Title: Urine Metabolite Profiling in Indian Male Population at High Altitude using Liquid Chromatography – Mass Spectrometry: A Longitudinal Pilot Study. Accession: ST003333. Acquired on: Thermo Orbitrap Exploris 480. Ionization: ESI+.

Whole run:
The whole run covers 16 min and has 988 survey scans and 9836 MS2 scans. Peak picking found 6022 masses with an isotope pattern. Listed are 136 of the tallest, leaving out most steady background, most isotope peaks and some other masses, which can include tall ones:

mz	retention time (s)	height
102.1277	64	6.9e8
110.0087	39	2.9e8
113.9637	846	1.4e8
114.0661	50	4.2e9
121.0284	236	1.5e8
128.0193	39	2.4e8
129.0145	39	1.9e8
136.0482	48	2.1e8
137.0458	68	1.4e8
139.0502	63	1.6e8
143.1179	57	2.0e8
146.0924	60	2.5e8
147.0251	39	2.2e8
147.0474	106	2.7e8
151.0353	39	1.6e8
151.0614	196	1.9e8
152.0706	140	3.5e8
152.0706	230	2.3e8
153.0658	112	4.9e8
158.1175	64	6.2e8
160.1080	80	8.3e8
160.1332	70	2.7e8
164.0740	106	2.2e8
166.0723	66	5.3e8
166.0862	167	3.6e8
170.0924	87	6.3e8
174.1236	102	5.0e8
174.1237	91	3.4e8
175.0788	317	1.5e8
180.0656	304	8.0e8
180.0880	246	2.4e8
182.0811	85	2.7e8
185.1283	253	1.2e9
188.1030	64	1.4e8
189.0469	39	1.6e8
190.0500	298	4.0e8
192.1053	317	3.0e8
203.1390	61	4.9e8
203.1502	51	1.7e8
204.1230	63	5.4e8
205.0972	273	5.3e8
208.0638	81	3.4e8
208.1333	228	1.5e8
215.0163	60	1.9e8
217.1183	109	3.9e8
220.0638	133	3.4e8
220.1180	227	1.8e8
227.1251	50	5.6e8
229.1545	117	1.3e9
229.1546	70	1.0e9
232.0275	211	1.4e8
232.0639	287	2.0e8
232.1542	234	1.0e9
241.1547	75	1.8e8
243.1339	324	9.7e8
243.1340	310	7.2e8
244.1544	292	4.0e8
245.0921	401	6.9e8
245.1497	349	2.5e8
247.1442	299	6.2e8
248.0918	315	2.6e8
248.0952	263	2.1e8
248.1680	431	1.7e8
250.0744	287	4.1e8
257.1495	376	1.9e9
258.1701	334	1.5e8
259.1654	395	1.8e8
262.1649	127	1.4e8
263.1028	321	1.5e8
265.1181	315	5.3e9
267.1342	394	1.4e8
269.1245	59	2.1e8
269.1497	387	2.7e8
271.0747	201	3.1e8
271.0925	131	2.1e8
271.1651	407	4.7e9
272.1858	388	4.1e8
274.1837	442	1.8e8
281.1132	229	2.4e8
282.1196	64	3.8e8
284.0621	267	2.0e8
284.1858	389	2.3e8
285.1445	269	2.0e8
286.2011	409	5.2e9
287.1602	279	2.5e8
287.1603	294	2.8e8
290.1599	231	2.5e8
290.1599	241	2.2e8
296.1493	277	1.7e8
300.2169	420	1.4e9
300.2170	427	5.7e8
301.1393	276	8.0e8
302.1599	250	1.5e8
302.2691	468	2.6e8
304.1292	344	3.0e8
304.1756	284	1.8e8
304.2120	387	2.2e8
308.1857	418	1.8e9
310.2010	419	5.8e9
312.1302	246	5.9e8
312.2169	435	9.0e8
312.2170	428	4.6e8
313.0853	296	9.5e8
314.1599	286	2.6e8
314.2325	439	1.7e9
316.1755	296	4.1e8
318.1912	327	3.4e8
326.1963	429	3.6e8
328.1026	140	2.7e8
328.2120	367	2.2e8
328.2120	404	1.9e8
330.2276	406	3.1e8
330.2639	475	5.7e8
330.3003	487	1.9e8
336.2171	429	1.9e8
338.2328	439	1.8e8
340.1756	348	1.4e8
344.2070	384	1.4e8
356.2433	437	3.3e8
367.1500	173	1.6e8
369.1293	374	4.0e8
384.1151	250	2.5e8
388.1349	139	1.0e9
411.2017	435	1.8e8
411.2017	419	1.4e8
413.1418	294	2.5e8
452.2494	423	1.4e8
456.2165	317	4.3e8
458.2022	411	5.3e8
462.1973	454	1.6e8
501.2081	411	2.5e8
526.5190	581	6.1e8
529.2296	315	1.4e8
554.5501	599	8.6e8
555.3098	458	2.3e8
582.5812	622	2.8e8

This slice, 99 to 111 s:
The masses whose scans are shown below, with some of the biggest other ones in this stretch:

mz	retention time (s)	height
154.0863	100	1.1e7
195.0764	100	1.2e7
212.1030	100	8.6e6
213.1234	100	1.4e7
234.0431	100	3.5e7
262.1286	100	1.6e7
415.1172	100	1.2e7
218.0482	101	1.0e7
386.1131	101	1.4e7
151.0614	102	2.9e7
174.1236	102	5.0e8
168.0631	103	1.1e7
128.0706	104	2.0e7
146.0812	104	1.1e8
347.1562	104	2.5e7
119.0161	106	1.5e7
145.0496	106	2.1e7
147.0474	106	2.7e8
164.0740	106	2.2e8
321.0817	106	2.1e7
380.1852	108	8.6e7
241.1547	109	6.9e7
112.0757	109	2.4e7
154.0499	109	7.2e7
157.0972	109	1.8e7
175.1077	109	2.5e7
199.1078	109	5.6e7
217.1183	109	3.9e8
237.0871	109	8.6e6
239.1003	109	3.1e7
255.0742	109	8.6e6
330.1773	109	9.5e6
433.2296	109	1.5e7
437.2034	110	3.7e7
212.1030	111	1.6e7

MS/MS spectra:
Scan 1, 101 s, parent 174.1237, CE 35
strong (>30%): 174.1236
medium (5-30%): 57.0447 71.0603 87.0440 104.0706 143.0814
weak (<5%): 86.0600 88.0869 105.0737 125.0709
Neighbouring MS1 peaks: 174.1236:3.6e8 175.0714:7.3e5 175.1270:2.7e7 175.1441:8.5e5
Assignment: Ion C7H16N3O2+, likely [M+H]+ of C7H15N3O2; structure open.
Possible structures for C7H15N3O2 [M+H]+ (probability):
  CN=C(NC)NCCCC(=O)O (in silico) 21%
  not listed 79%
Fragment ions:
  m/z 57.0447 C2H5N2+ (loss of C5H11NO2)
  m/z 71.0603 C3H7N2+ (loss of C4H9NO2)
  m/z 86.0600 C4H8NO+ (loss of C3H8N2O)
  m/z 87.0440 C4H7O2+ (loss of C3H9N3)
  m/z 88.0869 C3H10N3+ (loss of C4H6O2)
  m/z 104.0706 C4H10NO2+ (loss of C3H6N2)
  m/z 125.0709 C6H9N2O+
  m/z 143.0814 C6H11N2O2+ (loss of CH5N)
  m/z 174.1236 precursor

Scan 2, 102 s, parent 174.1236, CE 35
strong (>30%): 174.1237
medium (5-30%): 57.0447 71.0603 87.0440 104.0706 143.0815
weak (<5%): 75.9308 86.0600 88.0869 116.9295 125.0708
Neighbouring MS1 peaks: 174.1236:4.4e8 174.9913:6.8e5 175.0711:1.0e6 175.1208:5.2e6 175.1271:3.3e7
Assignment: Ion C7H16N3O2+, likely [M+H]+ of C7H15N3O2; structure open. Class: Carboxylic acids and derivatives.
Possible structures for C7H15N3O2 [M+H]+ (probability):
  CN=C(NC)NCCCC(=O)O (in silico) 21%
  not listed 79%
Fragment ions:
  m/z 57.0447 C2H5N2+ (loss of C5H11NO2)
  m/z 71.0603 C3H7N2+ (loss of C4H9NO2)
  m/z 86.0600 C4H8NO+ (loss of C3H8N2O)
  m/z 87.0440 C4H7O2+ (loss of C3H9N3)
  m/z 88.0869 C3H10N3+ (loss of C4H6O2)
  m/z 104.0706 C4H10NO2+ (loss of C3H6N2)
  m/z 125.0708 C6H9N2O+
  m/z 143.0815 C6H11N2O2+ (loss of CH5N)
  m/z 174.1237 precursor

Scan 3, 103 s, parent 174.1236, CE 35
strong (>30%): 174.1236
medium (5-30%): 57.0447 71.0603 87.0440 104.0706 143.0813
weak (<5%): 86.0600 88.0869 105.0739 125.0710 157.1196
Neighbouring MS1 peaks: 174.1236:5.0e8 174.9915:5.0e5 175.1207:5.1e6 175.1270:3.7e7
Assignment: Ion C7H16N3O2+, likely [M+H]+ of C7H15N3O2; structure open.
Possible structures for C7H15N3O2 [M+H]+ (probability):
  CN=C(NC)NCCCC(=O)O (in silico) 21%
  not listed 79%
Fragment ions:
  m/z 57.0447 C2H5N2+ (loss of C5H11NO2)
  m/z 71.0603 C3H7N2+ (loss of C4H9NO2)
  m/z 86.0600 C4H8NO+ (loss of C3H8N2O)
  m/z 87.0440 C4H7O2+ (loss of C3H9N3)
  m/z 88.0869 C3H10N3+ (loss of C4H6O2)
  m/z 104.0706 C4H10NO2+ (loss of C3H6N2)
  m/z 125.0710 C6H9N2O+
  m/z 143.0813 C6H11N2O2+ (loss of CH5N)
  m/z 174.1236 precursor

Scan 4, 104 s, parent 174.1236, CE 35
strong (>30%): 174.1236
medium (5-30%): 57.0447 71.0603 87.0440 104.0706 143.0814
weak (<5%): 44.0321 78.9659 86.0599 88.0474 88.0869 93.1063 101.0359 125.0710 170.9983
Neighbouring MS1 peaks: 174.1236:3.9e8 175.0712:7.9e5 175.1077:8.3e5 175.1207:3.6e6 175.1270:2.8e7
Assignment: Ion C7H16N3O2+, likely [M+H]+ of C7H15N3O2; structure open. Class: Carboxylic acids and derivatives.
Possible structures for C7H15N3O2 [M+H]+ (probability):
  CN=C(NC)NCCCC(=O)O (in silico) 21%
  not listed 79%
Fragment ions:
  m/z 57.0447 C2H5N2+ (loss of C5H11NO2)
  m/z 71.0603 C3H7N2+ (loss of C4H9NO2)
  m/z 86.0599 C4H8NO+ (loss of C3H8N2O)
  m/z 87.0440 C4H7O2+ (loss of C3H9N3)
  m/z 88.0869 C3H10N3+ (loss of C4H6O2)
  m/z 104.0706 C4H10NO2+ (loss of C3H6N2)
  m/z 125.0710 C6H9N2O+
  m/z 143.0814 C6H11N2O2+ (loss of CH5N)
  m/z 174.1236 precursor

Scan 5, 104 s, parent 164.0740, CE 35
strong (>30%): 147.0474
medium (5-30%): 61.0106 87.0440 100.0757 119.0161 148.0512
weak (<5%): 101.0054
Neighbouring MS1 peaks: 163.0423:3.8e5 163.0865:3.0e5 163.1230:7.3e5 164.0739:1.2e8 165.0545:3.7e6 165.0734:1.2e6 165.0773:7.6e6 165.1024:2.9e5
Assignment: Ion formula C6H14NO2S+; adduct and structure open.
Fragment ions:
  m/z 61.0106 C2H5S+ (loss of C4H9NO2)
  m/z 87.0440 C4H7O2+ (loss of C2H7NS)
  m/z 100.0757 C5H10NO+ (loss of CH4OS)
  m/z 119.0161 C4H7O2S+ (loss of C2H7N)
  m/z 147.0474 C6H11O2S+ (loss of NH3)

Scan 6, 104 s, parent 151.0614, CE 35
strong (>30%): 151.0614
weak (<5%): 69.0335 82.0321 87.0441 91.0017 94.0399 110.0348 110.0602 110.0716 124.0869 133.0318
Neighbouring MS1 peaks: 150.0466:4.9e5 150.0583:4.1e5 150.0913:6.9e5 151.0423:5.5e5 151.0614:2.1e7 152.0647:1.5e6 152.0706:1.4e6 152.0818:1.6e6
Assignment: Tentative composition C6H7N4O+. This spectrum alone may not be enough to confirm it.

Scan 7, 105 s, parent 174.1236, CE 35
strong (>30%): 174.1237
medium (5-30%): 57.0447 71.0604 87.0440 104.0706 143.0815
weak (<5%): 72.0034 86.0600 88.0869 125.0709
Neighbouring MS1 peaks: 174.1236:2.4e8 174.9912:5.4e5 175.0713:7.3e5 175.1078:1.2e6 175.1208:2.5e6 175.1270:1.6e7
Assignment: Ion C7H16N3O2+, likely [M+H]+ of C7H15N3O2; structure open.
Possible structures for C7H15N3O2 [M+H]+ (probability):
  CN=C(NC)NCCCC(=O)O (in silico) 21%
  not listed 79%
Fragment ions:
  m/z 57.0447 C2H5N2+ (loss of C5H11NO2)
  m/z 71.0604 C3H7N2+ (loss of C4H9NO2)
  m/z 86.0600 C4H8NO+ (loss of C3H8N2O)
  m/z 87.0440 C4H7O2+ (loss of C3H9N3)
  m/z 88.0869 C3H10N3+ (loss of C4H6O2)
  m/z 104.0706 C4H10NO2+ (loss of C3H6N2)
  m/z 125.0709 C6H9N2O+
  m/z 143.0815 C6H11N2O2+ (loss of CH5N)
  m/z 174.1237 precursor

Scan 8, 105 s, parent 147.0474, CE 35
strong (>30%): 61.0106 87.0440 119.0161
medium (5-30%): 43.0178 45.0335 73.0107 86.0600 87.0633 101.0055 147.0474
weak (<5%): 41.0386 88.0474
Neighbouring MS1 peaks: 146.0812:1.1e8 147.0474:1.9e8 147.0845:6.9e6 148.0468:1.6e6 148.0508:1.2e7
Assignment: Elutes with scan 5, which has this ion among its fragments, so it may be a piece formed before the scan. From this scan alone: Tentative composition C6H11O2S+.
Fragment ions:
  m/z 43.0178 C2H3O+ (loss of C4H8OS)
  m/z 45.0335 C2H5O+ (loss of C4H6OS)
  m/z 61.0106 C2H5S+ (loss of C4H6O2)
  m/z 73.0107 C3H5S+ (loss of C3H6O2)
  m/z 87.0440 C4H7O2+ (loss of C2H4S)
  m/z 101.0055 C4H5OS+ (loss of C2H6O)
  m/z 119.0161 C4H7O2S+ (loss of C2H4)
  m/z 147.0474 precursor

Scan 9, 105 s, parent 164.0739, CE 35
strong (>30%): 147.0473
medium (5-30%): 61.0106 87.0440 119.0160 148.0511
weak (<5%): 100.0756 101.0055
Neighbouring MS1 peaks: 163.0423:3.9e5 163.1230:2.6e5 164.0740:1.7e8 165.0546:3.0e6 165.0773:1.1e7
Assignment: Ion formula C6H14NO2S+; adduct and structure open. Class: Carboxylic acids and derivatives.
Fragment ions:
  m/z 61.0106 C2H5S+ (loss of C4H9NO2)
  m/z 87.0440 C4H7O2+ (loss of C2H7NS)
  m/z 100.0756 C5H10NO+ (loss of CH4OS)
  m/z 119.0160 C4H7O2S+ (loss of C2H7N)
  m/z 147.0473 C6H11O2S+ (loss of NH3)

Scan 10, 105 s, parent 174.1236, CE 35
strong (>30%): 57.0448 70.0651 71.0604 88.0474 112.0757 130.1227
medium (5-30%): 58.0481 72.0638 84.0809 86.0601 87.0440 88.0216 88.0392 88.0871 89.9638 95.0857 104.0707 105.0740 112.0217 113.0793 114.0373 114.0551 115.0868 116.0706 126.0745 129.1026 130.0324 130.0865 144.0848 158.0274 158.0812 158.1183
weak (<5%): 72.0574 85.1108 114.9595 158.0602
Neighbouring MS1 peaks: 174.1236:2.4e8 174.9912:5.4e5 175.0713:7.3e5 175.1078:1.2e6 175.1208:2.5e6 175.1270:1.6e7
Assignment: Ion formula C7H16N3O2+; adduct and structure open.
Fragment ions:
  m/z 57.0448 C2H5N2+ (loss of C5H11NO2)
  m/z 70.0651 C4H8N+ (loss of C3H8N2O2)
  m/z 71.0604 C3H7N2+ (loss of C4H9NO2)
  m/z 84.0809 C5H10N+ (loss of C2H6N2O2)
  m/z 86.0601 C4H8NO+ (loss of C3H8N2O)
  m/z 87.0440 C4H7O2+ (loss of C3H9N3)
  m/z 88.0392 C3H6NO2+ (loss of C4H10N2)
  m/z 88.0871 C3H10N3+ (loss of C4H6O2)
  m/z 104.0707 C4H10NO2+ (loss of C3H6N2)
  m/z 112.0757 C6H10NO+ (loss of CH6N2O)
  m/z 114.0551 C5H8NO2+ (loss of C2H8N2)
  m/z 115.0868 C5H11N2O+ (loss of C2H5NO)
  m/z 116.0706 C5H10NO2+ (loss of C2H6N2)
  m/z 129.1026 C6H13N2O+ (loss of CH3NO)
  m/z 130.0865 C6H12NO2+ (loss of CH4N2)

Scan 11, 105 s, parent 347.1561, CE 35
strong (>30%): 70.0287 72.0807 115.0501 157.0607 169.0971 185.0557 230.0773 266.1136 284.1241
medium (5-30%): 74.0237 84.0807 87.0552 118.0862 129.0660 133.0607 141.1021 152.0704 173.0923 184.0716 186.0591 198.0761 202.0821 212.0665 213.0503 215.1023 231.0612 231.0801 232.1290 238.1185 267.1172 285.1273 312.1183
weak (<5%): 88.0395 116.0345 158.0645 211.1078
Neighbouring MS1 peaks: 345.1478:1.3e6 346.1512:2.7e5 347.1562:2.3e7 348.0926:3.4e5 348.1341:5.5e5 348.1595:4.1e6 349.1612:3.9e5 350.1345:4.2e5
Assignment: Ion C13H23N4O7+, likely [M+H]+ of C13H22N4O7; structure open.
Fragment ions:
  m/z 70.0287 C3H4NO+
  m/z 72.0807 C4H10N+
  m/z 74.0237 C2H4NO2+
  m/z 84.0807 C5H10N+
  m/z 87.0552 C3H7N2O+
  m/z 88.0395 C3H6NO2+
  m/z 115.0501 C4H7N2O2+
  m/z 116.0345 C4H6NO3+
  m/z 118.0862 C5H12NO2+
  m/z 129.0660 C5H9N2O2+
  m/z 133.0607 C4H9N2O3+
  m/z 141.1021 C7H13N2O+
  m/z 152.0704 C8H10NO2+ (loss of C5H13N3O5)
  m/z 157.0607 C6H9N2O3+ (loss of C7H14N2O4)
  m/z 169.0971 C8H13N2O2+ (loss of C5H10N2O5)
  m/z 173.0923 C7H13N2O3+ (loss of C6H10N2O4)
  m/z 184.0716 C7H10N3O3+ (loss of C6H13NO4)
  m/z 185.0557 C7H9N2O4+ (loss of C6H14N2O3)
  m/z 198.0761 C9H12NO4+ (loss of C4H11N3O3)
  m/z 202.0821 C7H12N3O4+ (loss of C6H11NO3)
  m/z 211.1078 C10H15N2O3+ (loss of C3H8N2O4)
  m/z 212.0665 C8H10N3O4+ (loss of C5H13NO3)
  m/z 213.0503 C8H9N2O5+ (loss of C5H14N2O2)
  m/z 215.1023 C9H15N2O4+ (loss of C4H8N2O3)
  m/z 230.0773 C8H12N3O5+ (loss of C5H11NO2)
  m/z 231.0612 C8H11N2O6+ (loss of C5H12N2O)
  m/z 232.1290 C9H18N3O4+ (loss of C4H5NO3)
  m/z 238.1185 C11H16N3O3+ (loss of C2H7NO4)
  m/z 266.1136 C12H16N3O4+
  m/z 284.1241 C12H18N3O5+ (loss of CH5NO2)
  m/z 312.1183 C13H18N3O6+ (loss of H2O + NH3)

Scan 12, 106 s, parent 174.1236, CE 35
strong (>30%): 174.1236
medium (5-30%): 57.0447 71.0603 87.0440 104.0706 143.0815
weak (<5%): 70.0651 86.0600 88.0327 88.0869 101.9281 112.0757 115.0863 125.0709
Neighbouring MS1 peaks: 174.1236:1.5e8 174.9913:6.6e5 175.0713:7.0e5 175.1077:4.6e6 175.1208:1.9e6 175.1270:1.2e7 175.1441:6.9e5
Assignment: Ion C7H16N3O2+, likely [M+H]+ of C7H15N3O2; structure open. Class: Carboxylic acids and derivatives.
Possible structures for C7H15N3O2 [M+H]+ (probability):
  CN=C(NC)NCCCC(=O)O (in silico) 21%
  not listed 79%
Fragment ions:
  m/z 57.0447 C2H5N2+ (loss of C5H11NO2)
  m/z 70.0651 C4H8N+ (loss of C3H8N2O2)
  m/z 71.0603 C3H7N2+ (loss of C4H9NO2)
  m/z 86.0600 C4H8NO+ (loss of C3H8N2O)
  m/z 87.0440 C4H7O2+ (loss of C3H9N3)
  m/z 88.0869 C3H10N3+ (loss of C4H6O2)
  m/z 104.0706 C4H10NO2+ (loss of C3H6N2)
  m/z 112.0757 C6H10NO+ (loss of CH6N2O)
  m/z 115.0863 C5H11N2O+ (loss of C2H5NO)
  m/z 125.0709 C6H9N2O+
  m/z 143.0815 C6H11N2O2+ (loss of CH5N)
  m/z 174.1236 precursor

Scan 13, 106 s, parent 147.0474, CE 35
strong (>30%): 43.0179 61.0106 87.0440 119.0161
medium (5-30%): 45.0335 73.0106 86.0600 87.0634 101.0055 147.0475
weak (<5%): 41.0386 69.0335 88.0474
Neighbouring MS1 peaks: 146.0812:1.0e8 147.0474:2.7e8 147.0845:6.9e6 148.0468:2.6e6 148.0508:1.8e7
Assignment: Appears at about the same time as scan 5, whose fragments include this mass, so it may be a piece broken off in the ion source. Going by this scan only: Tentative composition C6H11O2S+.
Fragment ions:
  m/z 41.0386 C3H5+ (loss of C3H6O2S)
  m/z 43.0179 C2H3O+ (loss of C4H8OS)
  m/z 45.0335 C2H5O+ (loss of C4H6OS)
  m/z 61.0106 C2H5S+ (loss of C4H6O2)
  m/z 73.0106 C3H5S+ (loss of C3H6O2)
  m/z 87.0440 C4H7O2+ (loss of C2H4S)
  m/z 101.0055 C4H5OS+ (loss of C2H6O)
  m/z 119.0161 C4H7O2S+ (loss of C2H4)
  m/z 147.0475 precursor

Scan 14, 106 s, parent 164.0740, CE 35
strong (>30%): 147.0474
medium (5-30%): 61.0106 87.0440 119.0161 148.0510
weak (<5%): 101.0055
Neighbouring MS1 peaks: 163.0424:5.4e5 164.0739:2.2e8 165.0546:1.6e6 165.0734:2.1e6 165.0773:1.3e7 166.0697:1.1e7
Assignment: Ion formula C6H14NO2S+; adduct and structure open. Class: Carboxylic acids and derivatives.
Fragment ions:
  m/z 61.0106 C2H5S+ (loss of C4H9NO2)
  m/z 87.0440 C4H7O2+ (loss of C2H7NS)
  m/z 119.0161 C4H7O2S+ (loss of C2H7N)
  m/z 147.0474 C6H11O2S+ (loss of NH3)

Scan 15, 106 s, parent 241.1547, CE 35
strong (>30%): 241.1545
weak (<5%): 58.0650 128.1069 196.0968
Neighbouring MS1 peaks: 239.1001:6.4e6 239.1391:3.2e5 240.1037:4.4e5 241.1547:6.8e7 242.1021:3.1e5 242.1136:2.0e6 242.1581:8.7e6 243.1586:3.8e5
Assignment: Ion formula C12H21N2O3+; adduct and structure open.
Fragment ions:
  m/z 58.0650 C3H8N+ (loss of C9H13NO3)
  m/z 128.1069 C7H14NO+ (loss of C5H7NO2)
  m/z 196.0968 C10H14NO3+ (loss of C2H7N)
  m/z 241.1545 precursor

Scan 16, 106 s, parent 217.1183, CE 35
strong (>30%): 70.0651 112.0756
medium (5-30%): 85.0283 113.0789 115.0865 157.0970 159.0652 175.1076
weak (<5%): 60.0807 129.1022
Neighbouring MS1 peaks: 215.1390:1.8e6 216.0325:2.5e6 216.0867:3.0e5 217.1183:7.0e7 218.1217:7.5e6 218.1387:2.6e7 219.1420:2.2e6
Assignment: [M+H]+ of 2,5-Bis(acetylamino)pentanoic acid (C9H16N2O4); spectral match. CC(=O)NCCCC(NC(C)=O)C(=O)O. Compound class: Organic acids and derivatives / Carboxylic acids and derivatives.
Fragment ions:
  m/z 60.0807 C3H10N+ (loss of C6H7NO4)
  m/z 70.0651 C4H8N+ (loss of C5H9NO4)
  m/z 85.0283 C4H5O2+ (loss of C5H12N2O2)
  m/z 112.0756 C6H10NO+ (loss of C3H7NO3)
  m/z 115.0865 C5H11N2O+ (loss of C4H6O3)
  m/z 129.1022 C6H13N2O+ (loss of C3H4O3)
  m/z 157.0970 C7H13N2O2+ (loss of C2H4O2)
  m/z 159.0652 C7H11O4+ (loss of C2H6N2)
  m/z 175.1076 C7H15N2O3+ (loss of C2H2O)

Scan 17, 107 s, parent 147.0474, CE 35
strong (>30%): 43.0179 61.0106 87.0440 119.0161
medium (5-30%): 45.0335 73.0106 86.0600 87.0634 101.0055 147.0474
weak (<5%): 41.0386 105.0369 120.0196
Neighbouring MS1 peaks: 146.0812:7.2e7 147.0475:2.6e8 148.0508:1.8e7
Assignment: Elutes with scan 5, which has this ion among its fragments, so it may be a piece formed before the scan. Going by this scan only: Tentative composition C6H11O2S+.
Fragment ions:
  m/z 41.0386 C3H5+ (loss of C3H6O2S)
  m/z 43.0179 C2H3O+ (loss of C4H8OS)
  m/z 45.0335 C2H5O+ (loss of C4H6OS)
  m/z 61.0106 C2H5S+ (loss of C4H6O2)
  m/z 73.0106 C3H5S+ (loss of C3H6O2)
  m/z 87.0440 C4H7O2+ (loss of C2H4S)
  m/z 101.0055 C4H5OS+ (loss of C2H6O)
  m/z 119.0161 C4H7O2S+ (loss of C2H4)
  m/z 147.0474 precursor

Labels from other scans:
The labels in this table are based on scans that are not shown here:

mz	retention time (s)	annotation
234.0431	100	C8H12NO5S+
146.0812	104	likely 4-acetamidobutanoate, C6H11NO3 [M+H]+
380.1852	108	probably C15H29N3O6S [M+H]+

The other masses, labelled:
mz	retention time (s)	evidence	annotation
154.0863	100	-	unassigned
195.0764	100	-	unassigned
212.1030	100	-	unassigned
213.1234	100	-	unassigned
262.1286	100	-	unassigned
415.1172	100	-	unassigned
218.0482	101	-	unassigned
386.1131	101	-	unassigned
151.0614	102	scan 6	tentatively C6H7N4O+
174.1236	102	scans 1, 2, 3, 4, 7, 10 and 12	probably C7H15N3O2 [M+H]+
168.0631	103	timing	probably [M+Na]+ of the molecule that gives 146.0812 (likely 4-acetamidobutanoate)
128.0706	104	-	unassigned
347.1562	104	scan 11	probably C13H22N4O7 [M+H]+
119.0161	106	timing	probably an in-source fragment of the molecule that gives 147.0474 (tentatively C6H11O2S+)
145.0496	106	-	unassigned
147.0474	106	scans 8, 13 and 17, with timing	C6H11O2S+, probably an in-source fragment of the molecule that gives 164.0740 (C6H14NO2S+)
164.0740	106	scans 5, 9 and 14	C6H14NO2S+
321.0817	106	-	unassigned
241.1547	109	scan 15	C12H21N2O3+
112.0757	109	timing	probably an in-source fragment of the molecule that gives 217.1183 (putatively 2,5-Bis(acetylamino)pentanoic acid)
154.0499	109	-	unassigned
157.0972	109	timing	probably an in-source fragment of the molecule that gives 217.1183 (putatively 2,5-Bis(acetylamino)pentanoic acid)
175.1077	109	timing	probably an in-source fragment of the molecule that gives 217.1183 (putatively 2,5-Bis(acetylamino)pentanoic acid)
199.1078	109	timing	probably [M+H-H2O]+ of the molecule that gives 217.1183 (putatively 2,5-Bis(acetylamino)pentanoic acid)
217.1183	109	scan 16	putatively 2,5-Bis(acetylamino)pentanoic acid, C9H16N2O4 [M+H]+
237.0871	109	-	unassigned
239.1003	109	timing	probably [M+Na]+ of the molecule that gives 217.1183 (putatively 2,5-Bis(acetylamino)pentanoic acid)
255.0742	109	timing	probably [M+K]+ of the molecule that gives 217.1183 (putatively 2,5-Bis(acetylamino)pentanoic acid)
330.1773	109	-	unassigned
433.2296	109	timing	probably [2M+H]+ of the molecule that gives 217.1183 (putatively 2,5-Bis(acetylamino)pentanoic acid)
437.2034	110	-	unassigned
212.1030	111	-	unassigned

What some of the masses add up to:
- At 104 s, 2 masses probably come from one molecule, likely 4-acetamidobutanoate (C6H11NO3): 146.0812 [M+H]+ and 168.0631 [M+Na]+.
- At 109 s, 8 masses probably come from one molecule, putatively 2,5-Bis(acetylamino)pentanoic acid (C9H16N2O4): 217.1183 [M+H]+, 239.1003 [M+Na]+, 255.0742 [M+K]+, 199.1078 [M+H-H2O]+, 433.2296 [2M+H]+, 112.0757 fragment, 157.0972 fragment and 175.1077 fragment.